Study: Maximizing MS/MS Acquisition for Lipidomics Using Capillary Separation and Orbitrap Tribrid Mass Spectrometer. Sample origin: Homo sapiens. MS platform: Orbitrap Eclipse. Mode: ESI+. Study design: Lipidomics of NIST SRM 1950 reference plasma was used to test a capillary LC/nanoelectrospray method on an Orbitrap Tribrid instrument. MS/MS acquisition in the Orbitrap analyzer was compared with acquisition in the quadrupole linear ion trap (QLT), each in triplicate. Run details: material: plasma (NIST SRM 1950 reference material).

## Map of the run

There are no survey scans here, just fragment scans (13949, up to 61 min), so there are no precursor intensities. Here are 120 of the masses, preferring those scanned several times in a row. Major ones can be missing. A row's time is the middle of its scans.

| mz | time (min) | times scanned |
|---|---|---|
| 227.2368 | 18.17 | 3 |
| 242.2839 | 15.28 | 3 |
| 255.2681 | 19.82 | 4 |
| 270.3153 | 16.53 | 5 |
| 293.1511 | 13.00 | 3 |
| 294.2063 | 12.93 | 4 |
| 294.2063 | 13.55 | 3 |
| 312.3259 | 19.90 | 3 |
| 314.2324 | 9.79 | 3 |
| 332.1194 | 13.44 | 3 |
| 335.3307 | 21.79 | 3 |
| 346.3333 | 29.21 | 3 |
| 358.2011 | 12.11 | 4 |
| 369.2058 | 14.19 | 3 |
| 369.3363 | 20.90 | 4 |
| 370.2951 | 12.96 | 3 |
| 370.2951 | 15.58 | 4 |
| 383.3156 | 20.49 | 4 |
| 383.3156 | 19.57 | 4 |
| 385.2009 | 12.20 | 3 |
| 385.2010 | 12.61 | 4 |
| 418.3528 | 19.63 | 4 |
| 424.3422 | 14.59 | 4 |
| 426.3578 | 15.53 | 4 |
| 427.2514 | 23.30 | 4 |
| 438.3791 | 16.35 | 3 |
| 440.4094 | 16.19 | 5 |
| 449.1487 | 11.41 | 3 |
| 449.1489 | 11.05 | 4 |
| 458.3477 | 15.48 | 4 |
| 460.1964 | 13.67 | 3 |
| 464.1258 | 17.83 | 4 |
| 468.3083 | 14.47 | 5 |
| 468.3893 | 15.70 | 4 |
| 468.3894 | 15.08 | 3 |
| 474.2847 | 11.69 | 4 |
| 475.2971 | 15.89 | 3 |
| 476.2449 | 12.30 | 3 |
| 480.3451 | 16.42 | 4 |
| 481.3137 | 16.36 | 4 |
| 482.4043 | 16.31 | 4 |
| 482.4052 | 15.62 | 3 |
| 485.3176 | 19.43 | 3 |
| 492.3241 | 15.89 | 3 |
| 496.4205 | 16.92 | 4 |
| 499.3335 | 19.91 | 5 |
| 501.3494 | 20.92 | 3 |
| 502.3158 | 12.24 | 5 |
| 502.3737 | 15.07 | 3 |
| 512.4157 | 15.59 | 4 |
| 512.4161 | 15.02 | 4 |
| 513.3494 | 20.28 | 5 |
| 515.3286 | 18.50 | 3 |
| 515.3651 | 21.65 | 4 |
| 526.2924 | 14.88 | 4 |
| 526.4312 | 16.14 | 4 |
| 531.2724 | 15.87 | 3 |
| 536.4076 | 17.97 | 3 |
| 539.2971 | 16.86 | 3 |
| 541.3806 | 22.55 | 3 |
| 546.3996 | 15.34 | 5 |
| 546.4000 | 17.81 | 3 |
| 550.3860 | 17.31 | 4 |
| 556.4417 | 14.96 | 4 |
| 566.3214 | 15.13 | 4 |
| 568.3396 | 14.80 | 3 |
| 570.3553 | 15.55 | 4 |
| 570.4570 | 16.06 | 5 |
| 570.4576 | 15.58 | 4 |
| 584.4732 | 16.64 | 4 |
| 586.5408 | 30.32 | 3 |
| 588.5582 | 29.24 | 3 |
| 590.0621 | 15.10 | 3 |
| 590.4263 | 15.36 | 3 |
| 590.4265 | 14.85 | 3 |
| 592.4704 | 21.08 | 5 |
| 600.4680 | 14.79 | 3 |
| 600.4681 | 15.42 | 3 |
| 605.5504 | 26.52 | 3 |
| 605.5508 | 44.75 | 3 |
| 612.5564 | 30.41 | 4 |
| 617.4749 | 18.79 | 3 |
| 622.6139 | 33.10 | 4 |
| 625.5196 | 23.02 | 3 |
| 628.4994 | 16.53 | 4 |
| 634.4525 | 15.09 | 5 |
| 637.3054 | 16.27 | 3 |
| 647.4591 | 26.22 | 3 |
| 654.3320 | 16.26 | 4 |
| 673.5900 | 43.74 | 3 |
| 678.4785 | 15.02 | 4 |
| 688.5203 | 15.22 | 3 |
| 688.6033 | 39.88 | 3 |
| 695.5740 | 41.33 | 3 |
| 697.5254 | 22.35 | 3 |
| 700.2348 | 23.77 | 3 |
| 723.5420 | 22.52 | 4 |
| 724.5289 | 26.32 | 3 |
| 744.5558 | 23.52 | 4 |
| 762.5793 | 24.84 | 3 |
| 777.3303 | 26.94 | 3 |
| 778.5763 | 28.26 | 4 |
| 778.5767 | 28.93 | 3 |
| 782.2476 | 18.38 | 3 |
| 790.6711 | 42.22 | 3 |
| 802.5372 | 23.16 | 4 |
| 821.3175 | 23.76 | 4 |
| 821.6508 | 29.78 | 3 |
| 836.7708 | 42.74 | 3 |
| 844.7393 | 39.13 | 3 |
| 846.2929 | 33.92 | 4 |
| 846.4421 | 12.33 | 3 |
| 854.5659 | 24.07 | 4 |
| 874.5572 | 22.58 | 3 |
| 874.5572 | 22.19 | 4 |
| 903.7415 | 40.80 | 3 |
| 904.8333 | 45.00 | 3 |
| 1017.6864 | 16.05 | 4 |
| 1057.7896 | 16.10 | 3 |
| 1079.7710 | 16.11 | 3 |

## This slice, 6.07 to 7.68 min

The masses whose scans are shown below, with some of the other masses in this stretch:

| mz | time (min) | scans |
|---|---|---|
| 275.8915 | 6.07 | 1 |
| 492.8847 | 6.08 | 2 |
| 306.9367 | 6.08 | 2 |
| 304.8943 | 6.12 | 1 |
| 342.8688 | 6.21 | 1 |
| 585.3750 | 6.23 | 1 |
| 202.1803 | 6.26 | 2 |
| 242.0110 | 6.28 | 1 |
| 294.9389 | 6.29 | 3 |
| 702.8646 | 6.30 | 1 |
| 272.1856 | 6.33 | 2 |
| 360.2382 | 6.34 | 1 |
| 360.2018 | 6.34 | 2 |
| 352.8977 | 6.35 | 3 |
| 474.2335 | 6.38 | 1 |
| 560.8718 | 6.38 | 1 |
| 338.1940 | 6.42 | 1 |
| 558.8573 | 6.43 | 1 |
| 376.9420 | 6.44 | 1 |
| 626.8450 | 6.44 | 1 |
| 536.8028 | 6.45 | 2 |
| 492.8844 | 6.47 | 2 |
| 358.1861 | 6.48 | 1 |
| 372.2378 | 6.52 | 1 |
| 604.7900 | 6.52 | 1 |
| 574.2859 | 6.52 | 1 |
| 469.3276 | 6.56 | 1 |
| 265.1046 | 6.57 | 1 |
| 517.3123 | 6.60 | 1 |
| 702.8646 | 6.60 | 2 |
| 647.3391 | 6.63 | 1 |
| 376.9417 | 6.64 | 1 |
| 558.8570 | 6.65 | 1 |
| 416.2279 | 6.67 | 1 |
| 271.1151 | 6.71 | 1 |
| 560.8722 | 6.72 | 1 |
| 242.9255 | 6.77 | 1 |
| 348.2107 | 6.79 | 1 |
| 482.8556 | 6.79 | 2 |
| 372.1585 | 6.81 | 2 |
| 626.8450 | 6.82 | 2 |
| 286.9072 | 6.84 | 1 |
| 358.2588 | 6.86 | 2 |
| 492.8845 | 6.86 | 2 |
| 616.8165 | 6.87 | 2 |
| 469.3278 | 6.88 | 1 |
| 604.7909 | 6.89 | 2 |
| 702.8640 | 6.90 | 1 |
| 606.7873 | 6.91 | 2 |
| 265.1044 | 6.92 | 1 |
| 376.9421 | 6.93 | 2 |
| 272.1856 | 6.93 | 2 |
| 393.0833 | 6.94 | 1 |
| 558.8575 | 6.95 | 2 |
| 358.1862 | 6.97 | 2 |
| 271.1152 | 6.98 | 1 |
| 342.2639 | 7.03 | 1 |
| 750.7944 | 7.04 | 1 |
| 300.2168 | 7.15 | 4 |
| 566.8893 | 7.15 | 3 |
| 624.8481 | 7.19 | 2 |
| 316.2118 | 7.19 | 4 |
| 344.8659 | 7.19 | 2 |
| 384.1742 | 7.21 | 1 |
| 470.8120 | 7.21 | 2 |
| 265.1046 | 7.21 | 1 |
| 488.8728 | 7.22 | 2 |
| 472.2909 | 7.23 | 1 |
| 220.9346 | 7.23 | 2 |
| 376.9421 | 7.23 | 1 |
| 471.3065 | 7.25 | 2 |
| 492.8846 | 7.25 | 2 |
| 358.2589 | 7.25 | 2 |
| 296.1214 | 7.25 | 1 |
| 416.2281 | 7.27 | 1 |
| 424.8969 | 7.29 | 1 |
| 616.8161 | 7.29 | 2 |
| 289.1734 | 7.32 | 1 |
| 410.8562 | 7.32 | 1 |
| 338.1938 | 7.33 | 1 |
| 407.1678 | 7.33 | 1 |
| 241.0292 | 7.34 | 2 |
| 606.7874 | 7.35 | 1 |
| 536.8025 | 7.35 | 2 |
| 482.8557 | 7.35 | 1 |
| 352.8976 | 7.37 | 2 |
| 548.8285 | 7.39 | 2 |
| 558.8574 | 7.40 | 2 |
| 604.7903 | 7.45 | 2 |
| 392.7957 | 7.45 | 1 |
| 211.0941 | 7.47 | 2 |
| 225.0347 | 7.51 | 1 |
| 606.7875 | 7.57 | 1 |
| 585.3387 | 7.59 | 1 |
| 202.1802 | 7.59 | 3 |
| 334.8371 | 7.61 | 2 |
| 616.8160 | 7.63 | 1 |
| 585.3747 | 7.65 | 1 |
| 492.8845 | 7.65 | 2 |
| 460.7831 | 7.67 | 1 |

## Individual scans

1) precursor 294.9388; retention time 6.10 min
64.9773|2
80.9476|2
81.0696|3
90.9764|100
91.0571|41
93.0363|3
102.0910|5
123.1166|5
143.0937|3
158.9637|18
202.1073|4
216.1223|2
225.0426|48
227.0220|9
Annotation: Likely salt cluster ion. (p = 0.88)

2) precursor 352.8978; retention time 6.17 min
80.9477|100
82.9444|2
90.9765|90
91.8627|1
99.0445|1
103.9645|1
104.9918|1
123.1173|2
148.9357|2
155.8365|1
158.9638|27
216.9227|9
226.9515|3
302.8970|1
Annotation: Likely inorganic or metal-containing ion. (p = 0.80)

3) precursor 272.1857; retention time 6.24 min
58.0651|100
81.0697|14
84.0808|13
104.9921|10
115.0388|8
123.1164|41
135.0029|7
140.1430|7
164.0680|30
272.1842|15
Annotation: C14H26NO4+; most likely C14H25NO4 as [M+H]+. No structure assigned. (p = 0.96). Likely class: Fatty Acyls.
Possible structures for C14H25NO4 [M+H]+ (probability):
- COC(=O)CCC(=O)OC1CC(C)(C)NC(C)(C)C1, p=0.25
- CC1(C)CC(OC(=O)CCCC(=O)O)CC(C)(C)N1, p=0.23
- CC(CC(=O)OC1CC(C)(C)NC(C)(C)C1)C(=O)O, p=0.04
- none of these, p=0.48
Peak assignments:
- 58.0651 C3H8N+
- 81.0697 C6H9+ (loss of C8H17NO4)
- 84.0808 C5H10N+ (loss of C9H16O4)
- 115.0388 C5H7O3+ (loss of C9H19NO)
- 123.1164 C9H15+ (loss of C5H11NO4)
- 140.1430 C9H18N+ (loss of C5H8O4)
- 272.1842 precursor

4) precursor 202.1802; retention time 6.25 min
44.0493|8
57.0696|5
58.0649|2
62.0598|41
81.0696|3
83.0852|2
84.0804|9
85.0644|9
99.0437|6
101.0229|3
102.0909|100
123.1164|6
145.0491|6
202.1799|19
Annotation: [M+H]+, C11H23NO2, CC1(C)CC(O)CC(C)(C)N1CCO, 4-Hydroxy-1-(2-hydroxyethyl)-2,2,6,6-tetramethylpiperidine [level 2] Regioisomers cannot be ruled out by MS2.
Peak assignments:
- 44.0493 C2H6N+ (loss of C9H18O2)
- 57.0696 C4H9+ (loss of C7H15NO2)
- 58.0649 C3H8N+ (loss of C8H16O2)
- 62.0598 C2H8NO+ (loss of C9H16O)
- 81.0696 C6H9+
- 83.0852 C6H11+ (loss of C5H13NO2)
- 84.0804 C5H10N+ tetrahydropyridinium (piperidine type)
- 85.0644 C5H9O+ (loss of C6H15NO)
- 102.0909 C5H12NO+ (loss of C6H12O)
- 123.1164 C9H15+
- 202.1799 precursor

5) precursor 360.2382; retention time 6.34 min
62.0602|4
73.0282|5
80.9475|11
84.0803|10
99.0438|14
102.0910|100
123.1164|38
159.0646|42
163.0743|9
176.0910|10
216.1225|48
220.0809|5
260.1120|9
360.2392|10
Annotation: Best ion formula, uncertain: C18H34NO6+. (p = 0.76).
Peak assignments:
- 62.0602 C2H8NO+
- 73.0282 C3H5O2+
- 84.0803 C5H10N+
- 99.0438 C5H7O2+
- 102.0910 C5H12NO+
- 123.1164 C9H15+
- 159.0646 C7H11O4+
- 163.0743 C10H11O2+
- 176.0910 C7H14NO4+ (loss of C11H20O2)
- 216.1225 C10H18NO4+ (loss of C8H16O2)
- 220.0809 C8H14NO6+ (loss of C10H20)
- 260.1120 C11H18NO6+ (loss of C7H16)
- 360.2392 precursor

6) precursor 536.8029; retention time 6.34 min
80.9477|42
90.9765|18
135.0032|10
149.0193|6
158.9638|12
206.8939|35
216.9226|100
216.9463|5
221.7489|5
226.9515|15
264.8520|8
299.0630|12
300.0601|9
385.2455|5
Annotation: Likely inorganic or metal-containing ion. (p = 0.80)

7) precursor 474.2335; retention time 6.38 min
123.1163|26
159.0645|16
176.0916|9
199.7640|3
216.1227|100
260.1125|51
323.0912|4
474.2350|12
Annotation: Best ion formula, uncertain: C22H36NO10+. (p = 0.50).
Peak assignments:
- 123.1163 C9H15+
- 159.0645 C7H11O4+
- 176.0916 C7H14NO4+
- 216.1227 C10H18NO4+
- 260.1125 C11H18NO6+
- 474.2350 precursor

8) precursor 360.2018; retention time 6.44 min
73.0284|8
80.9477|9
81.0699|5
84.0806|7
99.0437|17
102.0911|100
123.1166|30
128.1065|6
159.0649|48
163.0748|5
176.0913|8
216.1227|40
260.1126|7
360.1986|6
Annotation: The ion is C17H30NO7+. (p = 0.96).
Peak assignments:
- 73.0284 C3H5O2+
- 81.0699 C6H9+
- 84.0806 C5H10N+
- 99.0437 C5H7O2+
- 102.0911 C5H12NO+
- 123.1166 C9H15+
- 128.1065 C7H14NO+
- 159.0649 C7H11O4+
- 163.0748 C10H11O2+
- 176.0913 C7H14NO4+ (loss of C10H16O3)
- 216.1227 C10H18NO4+ (loss of C7H12O3)
- 260.1126 C11H18NO6+ (loss of C6H12O)
- 360.1986 precursor

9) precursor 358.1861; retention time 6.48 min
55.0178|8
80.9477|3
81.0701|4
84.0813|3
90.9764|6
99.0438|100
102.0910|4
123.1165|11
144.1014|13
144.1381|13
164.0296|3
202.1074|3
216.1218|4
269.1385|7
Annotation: The ion is C17H28NO7+. (p = 0.99). Likely class: Carboxylic acids and derivatives.
Peak assignments:
- 55.0178 C3H3O+
- 81.0701 C6H9+
- 99.0438 C5H7O2+
- 123.1165 C9H15+
- 216.1218 C10H18NO4+ (loss of C7H10O3)
- 269.1385 C14H21O5+ (loss of C3H7NO2)

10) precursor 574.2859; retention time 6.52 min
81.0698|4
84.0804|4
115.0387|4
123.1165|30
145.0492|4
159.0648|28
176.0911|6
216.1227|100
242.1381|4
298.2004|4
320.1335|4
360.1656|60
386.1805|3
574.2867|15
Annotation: Best ion formula, uncertain: C27H44NO12+. (p = 0.78).
Peak assignments:
- 81.0698 C6H9+
- 115.0387 C5H7O3+
- 123.1165 C9H15+
- 159.0648 C7H11O4+
- 176.0911 C7H14NO4+
- 216.1227 C10H18NO4+
- 242.1381 C12H20NO4+
- 298.2004 C16H28NO4+
- 320.1335 C13H22NO8+
- 360.1656 C16H26NO8+
- 574.2867 precursor

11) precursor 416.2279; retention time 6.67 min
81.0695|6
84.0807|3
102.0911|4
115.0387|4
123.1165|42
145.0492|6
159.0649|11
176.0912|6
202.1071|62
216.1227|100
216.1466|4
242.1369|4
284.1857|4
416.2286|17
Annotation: C20H34NO8+; most likely C20H33NO8 as [M+H]+. No structure assigned. (p = 0.93).
Peak assignments:
- 81.0695 C6H9+
- 123.1165 C9H15+
- 145.0492 C6H9O4+
- 159.0649 C7H11O4+
- 176.0912 C7H14NO4+
- 202.1071 C9H16NO4+
- 216.1227 C10H18NO4+
- 284.1857 C15H26NO4+ (loss of C5H8O4)
- 416.2286 precursor

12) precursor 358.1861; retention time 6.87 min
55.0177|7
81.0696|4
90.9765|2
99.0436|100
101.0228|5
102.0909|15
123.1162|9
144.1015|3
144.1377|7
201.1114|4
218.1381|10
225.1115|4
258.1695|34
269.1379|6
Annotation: The ion is C17H28NO7+. (p = 0.99). Likely class: Carboxylic acids and derivatives.
Peak assignments:
- 55.0177 C3H3O+
- 81.0696 C6H9+
- 99.0436 C5H7O2+
- 101.0228 C4H5O3+
- 123.1162 C9H15+
- 201.1114 C10H17O4+ (loss of C7H11NO3)
- 218.1381 C10H20NO4+ (loss of C7H8O3)
- 258.1695 C13H24NO4+ (loss of C4H4O3)
- 269.1379 C14H21O5+ (loss of C3H7NO2)

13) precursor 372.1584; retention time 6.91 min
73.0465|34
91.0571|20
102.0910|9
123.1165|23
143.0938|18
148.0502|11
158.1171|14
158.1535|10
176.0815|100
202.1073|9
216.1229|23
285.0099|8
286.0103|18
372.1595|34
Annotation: Trazodone, O=c1n(CCCN2CCN(c3cccc(Cl)c3)CC2)nc2ccccn12; C19H22ClN5O, [M+H]+. No standard was run. (p = 0.93).
Possible structures for C19H22ClN5O [M+H]+ (probability):
- Trazodone, O=c1n(CCCN2CCN(c3cccc(Cl)c3)CC2)nc2ccccn12, p=0.93
- none of these, p=0.07
Peak assignments:
- 102.0910 C5H12NO+
- 123.1165 C9H15+
- 148.0502 C7H6N3O+
- 176.0815 C9H10N3O+ (loss of C10H13ClN2)
- 202.1073 C10H12N5+ (loss of C9H11ClO)
- 216.1229 C11H14N5+ (loss of C8H9ClO)
- 372.1595 precursor

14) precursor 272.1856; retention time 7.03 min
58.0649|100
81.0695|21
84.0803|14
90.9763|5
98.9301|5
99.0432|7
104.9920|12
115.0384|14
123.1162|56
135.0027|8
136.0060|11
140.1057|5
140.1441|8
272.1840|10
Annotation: C14H26NO4+; most likely C14H25NO4 as [M+H]+. No structure assigned. (p = 0.95). Likely class: Fatty Acyls.
Possible structures for C14H25NO4 [M+H]+ (probability):
- COC(=O)CCC(=O)OC1CC(C)(C)NC(C)(C)C1, p=0.25
- CC1(C)CC(OC(=O)CCCC(=O)O)CC(C)(C)N1, p=0.23
- CC(CC(=O)OC1CC(C)(C)NC(C)(C)C1)C(=O)O, p=0.04
- none of these, p=0.48
Peak assignments:
- 58.0649 C3H8N+
- 81.0695 C6H9+ (loss of C8H17NO4)
- 84.0803 C5H10N+ (loss of C9H16O4)
- 99.0432 C5H7O2+ (loss of C9H19NO2)
- 115.0384 C5H7O3+ (loss of C9H19NO)
- 123.1162 C9H15+ (loss of C5H11NO4)
- 140.1057 C8H14NO+ (loss of C6H12O3)
- 272.1840 precursor

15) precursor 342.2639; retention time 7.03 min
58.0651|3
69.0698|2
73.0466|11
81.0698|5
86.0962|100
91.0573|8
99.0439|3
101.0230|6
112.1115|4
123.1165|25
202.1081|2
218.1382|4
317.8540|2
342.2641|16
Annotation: The ion is C19H36NO4+. (p = 0.99).
Peak assignments:
- 81.0698 C6H9+
- 86.0962 C5H12N+
- 101.0230 C4H5O3+
- 112.1115 C7H14N+
- 123.1165 C9H15+
- 218.1382 C10H20NO4+ (loss of C9H16)
- 342.2641 precursor

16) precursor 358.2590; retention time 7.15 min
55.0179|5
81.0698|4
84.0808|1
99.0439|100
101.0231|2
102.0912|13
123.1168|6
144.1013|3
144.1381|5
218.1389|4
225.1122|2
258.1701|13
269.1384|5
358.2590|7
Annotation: Best ion formula, uncertain: C19H36NO5+. (p = 0.81).
Peak assignments:
- 55.0179 C3H3O+
- 99.0439 C5H7O2+
- 102.0912 C5H12NO+
- 123.1168 C9H15+
- 144.1381 C8H18NO+
- 258.1701 C13H24NO4+ (loss of C6H12O)
- 358.2590 precursor

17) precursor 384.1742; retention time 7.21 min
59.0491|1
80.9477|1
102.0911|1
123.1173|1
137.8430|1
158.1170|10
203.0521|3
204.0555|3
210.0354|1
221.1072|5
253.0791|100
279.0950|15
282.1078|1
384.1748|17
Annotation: C21H25N3O2S, seen as [M+H]+. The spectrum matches Quetiapine, OCCOCCN1CCN(C2=Nc3ccccc3Sc3ccccc32)CC1 (MSI level 2). (Benzothiazepines).
Peak assignments:
- 158.1170 C8H16NO2+
- 221.1072 C15H13N2+ (loss of C6H13NO2S)
- 253.0791 C15H13N2S+ (loss of C6H13NO2)
- 279.0950 C17H15N2S+ (loss of C4H11NO2)
- 384.1748 precursor

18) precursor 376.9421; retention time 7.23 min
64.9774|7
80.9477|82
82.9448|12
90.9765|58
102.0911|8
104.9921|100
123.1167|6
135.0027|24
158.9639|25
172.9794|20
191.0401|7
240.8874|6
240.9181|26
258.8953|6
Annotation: Likely inorganic or metal-containing ion. (p = 0.80)

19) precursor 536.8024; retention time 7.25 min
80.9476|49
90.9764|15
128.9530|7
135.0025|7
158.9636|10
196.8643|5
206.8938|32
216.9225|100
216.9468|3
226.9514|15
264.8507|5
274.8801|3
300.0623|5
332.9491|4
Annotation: Likely inorganic or metal-containing ion. (p = 0.80)

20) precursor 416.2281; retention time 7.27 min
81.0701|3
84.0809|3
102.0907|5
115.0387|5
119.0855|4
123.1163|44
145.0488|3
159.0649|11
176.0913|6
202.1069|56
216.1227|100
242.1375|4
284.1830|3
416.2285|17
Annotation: C20H34NO8+; most likely C20H33NO8 as [M+H]+. No structure assigned. (p = 0.93).
Peak assignments:
- 102.0907 C5H12NO+
- 115.0387 C5H7O3+
- 123.1163 C9H15+
- 159.0649 C7H11O4+
- 176.0913 C7H14NO4+
- 202.1069 C9H16NO4+
- 216.1227 C10H18NO4+
- 242.1375 C12H20NO4+ (loss of C8H14O4)
- 416.2285 precursor

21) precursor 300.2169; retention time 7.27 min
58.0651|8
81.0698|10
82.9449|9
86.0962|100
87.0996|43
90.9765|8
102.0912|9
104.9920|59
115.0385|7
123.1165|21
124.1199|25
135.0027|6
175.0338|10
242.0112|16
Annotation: The ion is C16H30NO4+. Some main peaks are unassigned, so the spectrum may be mixed.

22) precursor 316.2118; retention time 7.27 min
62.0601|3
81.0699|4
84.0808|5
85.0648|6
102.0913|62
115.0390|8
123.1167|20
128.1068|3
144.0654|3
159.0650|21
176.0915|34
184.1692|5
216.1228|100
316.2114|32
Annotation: [M+H]+ of C16H29NO5; best candidate, uncertain: COC(=O)CCC(=O)OCCN1C(C)(C)CC(O)CC1(C)C. (p = 0.51).
Possible structures for C16H29NO5 [M+H]+ (probability):
- COC(=O)CCC(=O)OCCN1C(C)(C)CC(O)CC1(C)C, p=0.51
- C=C(CC(=O)OC)OOCCN1C(C)(C)CC(O)CC1(C)C, p=0.06
- COC(=O)CCC(=O)OCCN1C(C)(C)CCC(O)C1(C)C, p=0.03
- none of these, p=0.40
Peak assignments:
- 84.0808 C5H10N+
- 85.0648 C5H9O+
- 102.0913 C5H12NO+
- 115.0390 C5H7O3+
- 123.1167 C9H15+ (loss of C7H15NO5)
- 159.0650 C7H11O4+ (loss of C9H19NO)
- 176.0915 C7H14NO4+ (loss of C9H16O)
- 184.1692 C11H22NO+ (loss of C5H8O4)
- 216.1228 C10H18NO4+ (loss of C6H12O)
- 316.2114 precursor

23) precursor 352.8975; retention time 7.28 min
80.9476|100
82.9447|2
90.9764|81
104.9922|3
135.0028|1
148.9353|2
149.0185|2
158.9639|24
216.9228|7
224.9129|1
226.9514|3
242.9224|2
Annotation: Likely inorganic or metal-containing ion. (p = 0.80)

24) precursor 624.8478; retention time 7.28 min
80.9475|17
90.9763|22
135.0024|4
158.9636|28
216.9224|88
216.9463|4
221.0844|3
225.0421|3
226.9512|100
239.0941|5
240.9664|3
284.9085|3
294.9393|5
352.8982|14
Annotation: Likely inorganic or metal-containing ion. (p = 0.80)

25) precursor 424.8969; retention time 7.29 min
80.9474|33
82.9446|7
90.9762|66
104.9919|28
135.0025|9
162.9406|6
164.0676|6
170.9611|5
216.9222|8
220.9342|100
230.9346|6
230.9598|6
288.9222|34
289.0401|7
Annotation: Likely inorganic or metal-containing ion. (p = 0.80)

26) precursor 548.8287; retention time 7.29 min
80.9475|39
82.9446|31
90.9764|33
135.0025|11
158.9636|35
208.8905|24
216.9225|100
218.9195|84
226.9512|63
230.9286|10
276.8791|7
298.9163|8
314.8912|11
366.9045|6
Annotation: Likely inorganic or metal-containing ion. (p = 0.80)

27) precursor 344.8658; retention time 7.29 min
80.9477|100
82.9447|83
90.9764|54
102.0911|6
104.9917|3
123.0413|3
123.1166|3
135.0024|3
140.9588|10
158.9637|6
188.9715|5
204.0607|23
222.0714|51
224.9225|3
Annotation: Likely inorganic or metal-containing ion. (p = 0.80)

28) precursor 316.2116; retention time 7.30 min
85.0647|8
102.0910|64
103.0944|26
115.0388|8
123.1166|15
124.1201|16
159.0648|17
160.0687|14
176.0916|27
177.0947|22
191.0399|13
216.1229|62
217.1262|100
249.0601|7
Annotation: The ion is C16H30NO5+. Some main peaks are unassigned, so the spectrum may be mixed.

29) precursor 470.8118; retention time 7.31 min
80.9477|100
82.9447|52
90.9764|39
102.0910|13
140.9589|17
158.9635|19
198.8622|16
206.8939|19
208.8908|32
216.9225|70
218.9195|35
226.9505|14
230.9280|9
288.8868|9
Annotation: Likely inorganic or metal-containing ion. (p = 0.80)

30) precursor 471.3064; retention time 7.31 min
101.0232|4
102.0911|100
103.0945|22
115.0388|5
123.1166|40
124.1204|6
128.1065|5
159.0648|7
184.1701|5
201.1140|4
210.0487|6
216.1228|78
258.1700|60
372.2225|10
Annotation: Best ion formula, uncertain: C24H43N2O7+. A better scan would help confirm this. (p = 0.76).
Peak assignments:
- 101.0232 C4H5O3+
- 102.0911 C5H12NO+
- 115.0388 C5H7O3+
- 123.1166 C9H15+
- 128.1065 C7H14NO+
- 159.0648 C7H11O4+
- 216.1228 C10H18NO4+
- 258.1700 C13H24NO4+

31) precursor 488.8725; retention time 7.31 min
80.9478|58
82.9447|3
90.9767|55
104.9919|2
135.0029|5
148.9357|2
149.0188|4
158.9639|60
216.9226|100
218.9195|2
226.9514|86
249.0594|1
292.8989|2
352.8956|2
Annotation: Likely inorganic or metal-containing ion. (p = 0.80)

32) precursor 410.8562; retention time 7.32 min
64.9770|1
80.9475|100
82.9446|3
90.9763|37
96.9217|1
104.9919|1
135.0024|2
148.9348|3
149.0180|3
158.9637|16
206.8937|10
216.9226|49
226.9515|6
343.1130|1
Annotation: Likely inorganic or metal-containing ion. (p = 0.80)

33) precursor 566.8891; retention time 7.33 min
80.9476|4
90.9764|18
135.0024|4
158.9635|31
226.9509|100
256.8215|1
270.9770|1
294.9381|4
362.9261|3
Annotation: Likely salt cluster ion. (p = 0.80)

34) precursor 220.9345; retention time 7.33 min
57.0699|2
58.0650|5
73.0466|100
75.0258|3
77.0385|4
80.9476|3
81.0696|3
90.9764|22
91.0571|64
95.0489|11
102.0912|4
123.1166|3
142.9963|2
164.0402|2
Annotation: Likely siloxane background ion. (p = 0.95)

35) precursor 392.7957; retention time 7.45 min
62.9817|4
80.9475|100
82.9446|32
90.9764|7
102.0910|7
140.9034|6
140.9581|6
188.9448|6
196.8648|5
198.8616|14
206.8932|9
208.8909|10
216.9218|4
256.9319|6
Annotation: Likely inorganic or metal-containing ion. (p = 0.80)

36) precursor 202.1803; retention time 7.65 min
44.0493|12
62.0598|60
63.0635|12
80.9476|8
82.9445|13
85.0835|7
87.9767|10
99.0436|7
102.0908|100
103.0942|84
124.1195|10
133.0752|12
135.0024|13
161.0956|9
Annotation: [M+H]+ of C11H23NO2; best candidate, uncertain: 4-Hydroxy-1-(2-hydroxyethyl)-2,2,6,6-tetramethylpiperidine, CC1(C)CC(O)CC(C)(C)N1CCO. (p = 0.63).
Possible structures for C11H23NO2 [M+H]+ (probability):
- 4-Hydroxy-1-(2-hydroxyethyl)-2,2,6,6-tetramethylpiperidine, CC1(C)CC(O)CC(C)(C)N1CCO, p=0.63
- 1-(methoxymethyl)-2,2,6,6-tetramethylpiperidin-4-ol, COCN1C(C)(C)CC(O)CC1(C)C, p=0.04
- none of these, p=0.33
Peak assignments:
- 44.0493 C2H6N+ (loss of C9H18O2)
- 62.0598 C2H8NO+ (loss of C9H16O)
- 99.0436 C5H7O2+
- 102.0908 C5H12NO+ (loss of C6H12O)

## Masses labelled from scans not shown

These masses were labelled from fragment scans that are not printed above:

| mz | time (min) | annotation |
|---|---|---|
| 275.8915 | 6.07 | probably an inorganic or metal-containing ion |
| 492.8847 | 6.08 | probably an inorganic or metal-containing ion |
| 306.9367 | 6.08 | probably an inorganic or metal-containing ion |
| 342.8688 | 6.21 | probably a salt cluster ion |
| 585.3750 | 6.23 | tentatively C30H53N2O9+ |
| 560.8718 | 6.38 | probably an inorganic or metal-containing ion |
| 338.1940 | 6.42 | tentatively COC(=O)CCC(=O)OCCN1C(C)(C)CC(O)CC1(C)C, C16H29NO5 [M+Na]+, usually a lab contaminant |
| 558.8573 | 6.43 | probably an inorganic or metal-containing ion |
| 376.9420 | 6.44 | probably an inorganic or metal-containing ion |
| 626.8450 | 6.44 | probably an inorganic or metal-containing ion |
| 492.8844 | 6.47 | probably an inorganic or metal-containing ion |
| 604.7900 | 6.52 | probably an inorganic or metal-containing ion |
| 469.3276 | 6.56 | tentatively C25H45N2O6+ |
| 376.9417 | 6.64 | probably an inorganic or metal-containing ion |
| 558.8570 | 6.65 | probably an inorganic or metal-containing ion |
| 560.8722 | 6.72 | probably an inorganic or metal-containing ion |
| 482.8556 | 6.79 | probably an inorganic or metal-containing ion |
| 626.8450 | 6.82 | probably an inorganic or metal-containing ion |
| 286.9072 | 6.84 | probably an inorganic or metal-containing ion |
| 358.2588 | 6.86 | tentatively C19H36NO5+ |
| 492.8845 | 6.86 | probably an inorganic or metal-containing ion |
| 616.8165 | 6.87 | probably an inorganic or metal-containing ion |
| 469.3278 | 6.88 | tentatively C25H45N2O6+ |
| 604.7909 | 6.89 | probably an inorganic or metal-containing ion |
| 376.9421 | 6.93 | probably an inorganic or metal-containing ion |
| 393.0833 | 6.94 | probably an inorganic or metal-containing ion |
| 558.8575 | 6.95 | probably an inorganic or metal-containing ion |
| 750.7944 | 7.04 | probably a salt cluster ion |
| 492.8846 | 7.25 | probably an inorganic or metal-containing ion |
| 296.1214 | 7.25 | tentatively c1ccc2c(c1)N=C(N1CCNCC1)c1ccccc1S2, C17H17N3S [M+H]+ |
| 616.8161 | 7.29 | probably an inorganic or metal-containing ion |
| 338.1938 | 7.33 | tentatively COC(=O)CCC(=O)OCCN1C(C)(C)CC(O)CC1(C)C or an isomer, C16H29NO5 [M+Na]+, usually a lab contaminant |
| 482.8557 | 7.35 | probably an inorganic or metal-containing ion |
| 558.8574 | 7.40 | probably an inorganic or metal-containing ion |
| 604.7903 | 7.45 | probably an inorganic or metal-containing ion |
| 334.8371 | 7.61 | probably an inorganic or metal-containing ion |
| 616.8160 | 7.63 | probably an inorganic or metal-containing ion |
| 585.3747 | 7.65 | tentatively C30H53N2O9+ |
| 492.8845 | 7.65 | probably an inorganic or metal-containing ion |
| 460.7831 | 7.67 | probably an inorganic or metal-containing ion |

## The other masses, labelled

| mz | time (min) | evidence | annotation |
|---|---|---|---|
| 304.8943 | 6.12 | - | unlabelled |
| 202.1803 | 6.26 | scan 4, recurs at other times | putatively 4-Hydroxy-1-(2-hydroxyethyl)-2,2,6,6-tetramethylpiperidine, C11H23NO2 [M+H]+, usually a lab contaminant (perhaps background, or a peak's tail) |
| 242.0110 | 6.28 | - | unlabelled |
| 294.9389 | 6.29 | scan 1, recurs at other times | probably a salt cluster ion (perhaps background, or a peak's tail) |
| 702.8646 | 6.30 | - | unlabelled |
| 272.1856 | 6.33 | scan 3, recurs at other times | probably C14H25NO4 [M+H]+ (perhaps background, or a peak's tail) |
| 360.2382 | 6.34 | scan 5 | tentatively C18H34NO6+ |
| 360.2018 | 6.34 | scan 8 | C17H30NO7+ |
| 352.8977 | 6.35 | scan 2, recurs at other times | probably an inorganic or metal-containing ion (perhaps background, or a peak's tail) |
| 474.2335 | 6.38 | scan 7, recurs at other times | tentatively C22H36NO10+ (perhaps background, or a peak's tail) |
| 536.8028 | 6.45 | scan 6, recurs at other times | probably an inorganic or metal-containing ion (perhaps background, or a peak's tail) |
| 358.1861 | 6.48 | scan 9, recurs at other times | C17H28NO7+ (perhaps background, or a peak's tail) |
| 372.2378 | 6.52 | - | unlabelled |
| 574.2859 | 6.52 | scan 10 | tentatively C27H44NO12+ |
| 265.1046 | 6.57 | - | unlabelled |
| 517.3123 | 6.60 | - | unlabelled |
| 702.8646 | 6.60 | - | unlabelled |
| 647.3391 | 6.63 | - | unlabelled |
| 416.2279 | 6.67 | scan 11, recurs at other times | probably C20H33NO8 [M+H]+ (perhaps background, or a peak's tail) |
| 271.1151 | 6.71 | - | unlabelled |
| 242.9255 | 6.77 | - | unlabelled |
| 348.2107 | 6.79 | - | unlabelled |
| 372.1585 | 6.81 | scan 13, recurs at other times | Trazodone, C19H22ClN5O [M+H]+ (perhaps background, or a peak's tail) |
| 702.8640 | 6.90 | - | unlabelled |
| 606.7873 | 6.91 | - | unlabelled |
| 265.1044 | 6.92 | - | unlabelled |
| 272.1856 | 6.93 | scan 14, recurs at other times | probably C14H25NO4 [M+H]+ (perhaps background, or a peak's tail) |
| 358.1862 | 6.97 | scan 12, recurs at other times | C17H28NO7+ (perhaps background, or a peak's tail) |
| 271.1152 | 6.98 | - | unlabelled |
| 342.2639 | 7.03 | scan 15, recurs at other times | C19H36NO4+ (perhaps background, or a peak's tail) |
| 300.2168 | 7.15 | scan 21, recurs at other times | probably C16H30NO4+ (the spectrum may be mixed) (perhaps background, or a peak's tail) |
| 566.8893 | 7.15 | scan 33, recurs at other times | probably a salt cluster ion (perhaps background, or a peak's tail) |
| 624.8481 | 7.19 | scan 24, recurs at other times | probably an inorganic or metal-containing ion (perhaps background, or a peak's tail) |
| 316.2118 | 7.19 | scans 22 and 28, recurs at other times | tentatively COC(=O)CCC(=O)OCCN1C(C)(C)CC(O)CC1(C)C, C16H29NO5 [M+H]+, usually a lab contaminant (perhaps background, or a peak's tail) |
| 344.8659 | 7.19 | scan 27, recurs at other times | probably an inorganic or metal-containing ion (perhaps background, or a peak's tail) |
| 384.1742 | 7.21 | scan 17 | putatively Quetiapine, C21H25N3O2S [M+H]+ |
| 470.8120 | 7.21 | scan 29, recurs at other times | probably an inorganic or metal-containing ion (perhaps background, or a peak's tail) |
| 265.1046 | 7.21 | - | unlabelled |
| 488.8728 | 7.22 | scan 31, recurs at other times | probably an inorganic or metal-containing ion (perhaps background, or a peak's tail) |
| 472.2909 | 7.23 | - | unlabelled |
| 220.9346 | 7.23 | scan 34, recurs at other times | probably a siloxane background ion (perhaps background, or a peak's tail) |
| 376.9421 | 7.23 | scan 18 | probably an inorganic or metal-containing ion |
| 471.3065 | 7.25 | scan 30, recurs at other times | tentatively C24H43N2O7+ (perhaps background, or a peak's tail) |
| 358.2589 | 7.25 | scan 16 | tentatively C19H36NO5+ |
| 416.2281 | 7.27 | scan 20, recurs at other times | probably C20H33NO8 [M+H]+ (perhaps background, or a peak's tail) |
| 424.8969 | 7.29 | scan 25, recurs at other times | probably an inorganic or metal-containing ion (perhaps background, or a peak's tail) |
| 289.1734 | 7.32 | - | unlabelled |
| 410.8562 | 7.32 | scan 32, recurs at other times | probably an inorganic or metal-containing ion (perhaps background, or a peak's tail) |
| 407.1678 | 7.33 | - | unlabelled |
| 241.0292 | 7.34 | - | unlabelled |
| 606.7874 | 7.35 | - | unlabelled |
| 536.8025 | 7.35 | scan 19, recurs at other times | probably an inorganic or metal-containing ion (perhaps background, or a peak's tail) |
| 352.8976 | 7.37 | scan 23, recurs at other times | probably an inorganic or metal-containing ion (perhaps background, or a peak's tail) |
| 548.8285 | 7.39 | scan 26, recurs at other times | probably an inorganic or metal-containing ion (perhaps background, or a peak's tail) |
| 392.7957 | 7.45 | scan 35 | probably an inorganic or metal-containing ion |
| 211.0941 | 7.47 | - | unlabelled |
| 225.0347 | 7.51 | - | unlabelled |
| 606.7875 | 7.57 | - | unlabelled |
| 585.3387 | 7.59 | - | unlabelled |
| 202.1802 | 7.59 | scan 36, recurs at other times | tentatively 4-Hydroxy-1-(2-hydroxyethyl)-2,2,6,6-tetramethylpiperidine, C11H23NO2 [M+H]+, usually a lab contaminant (perhaps background, or a peak's tail) |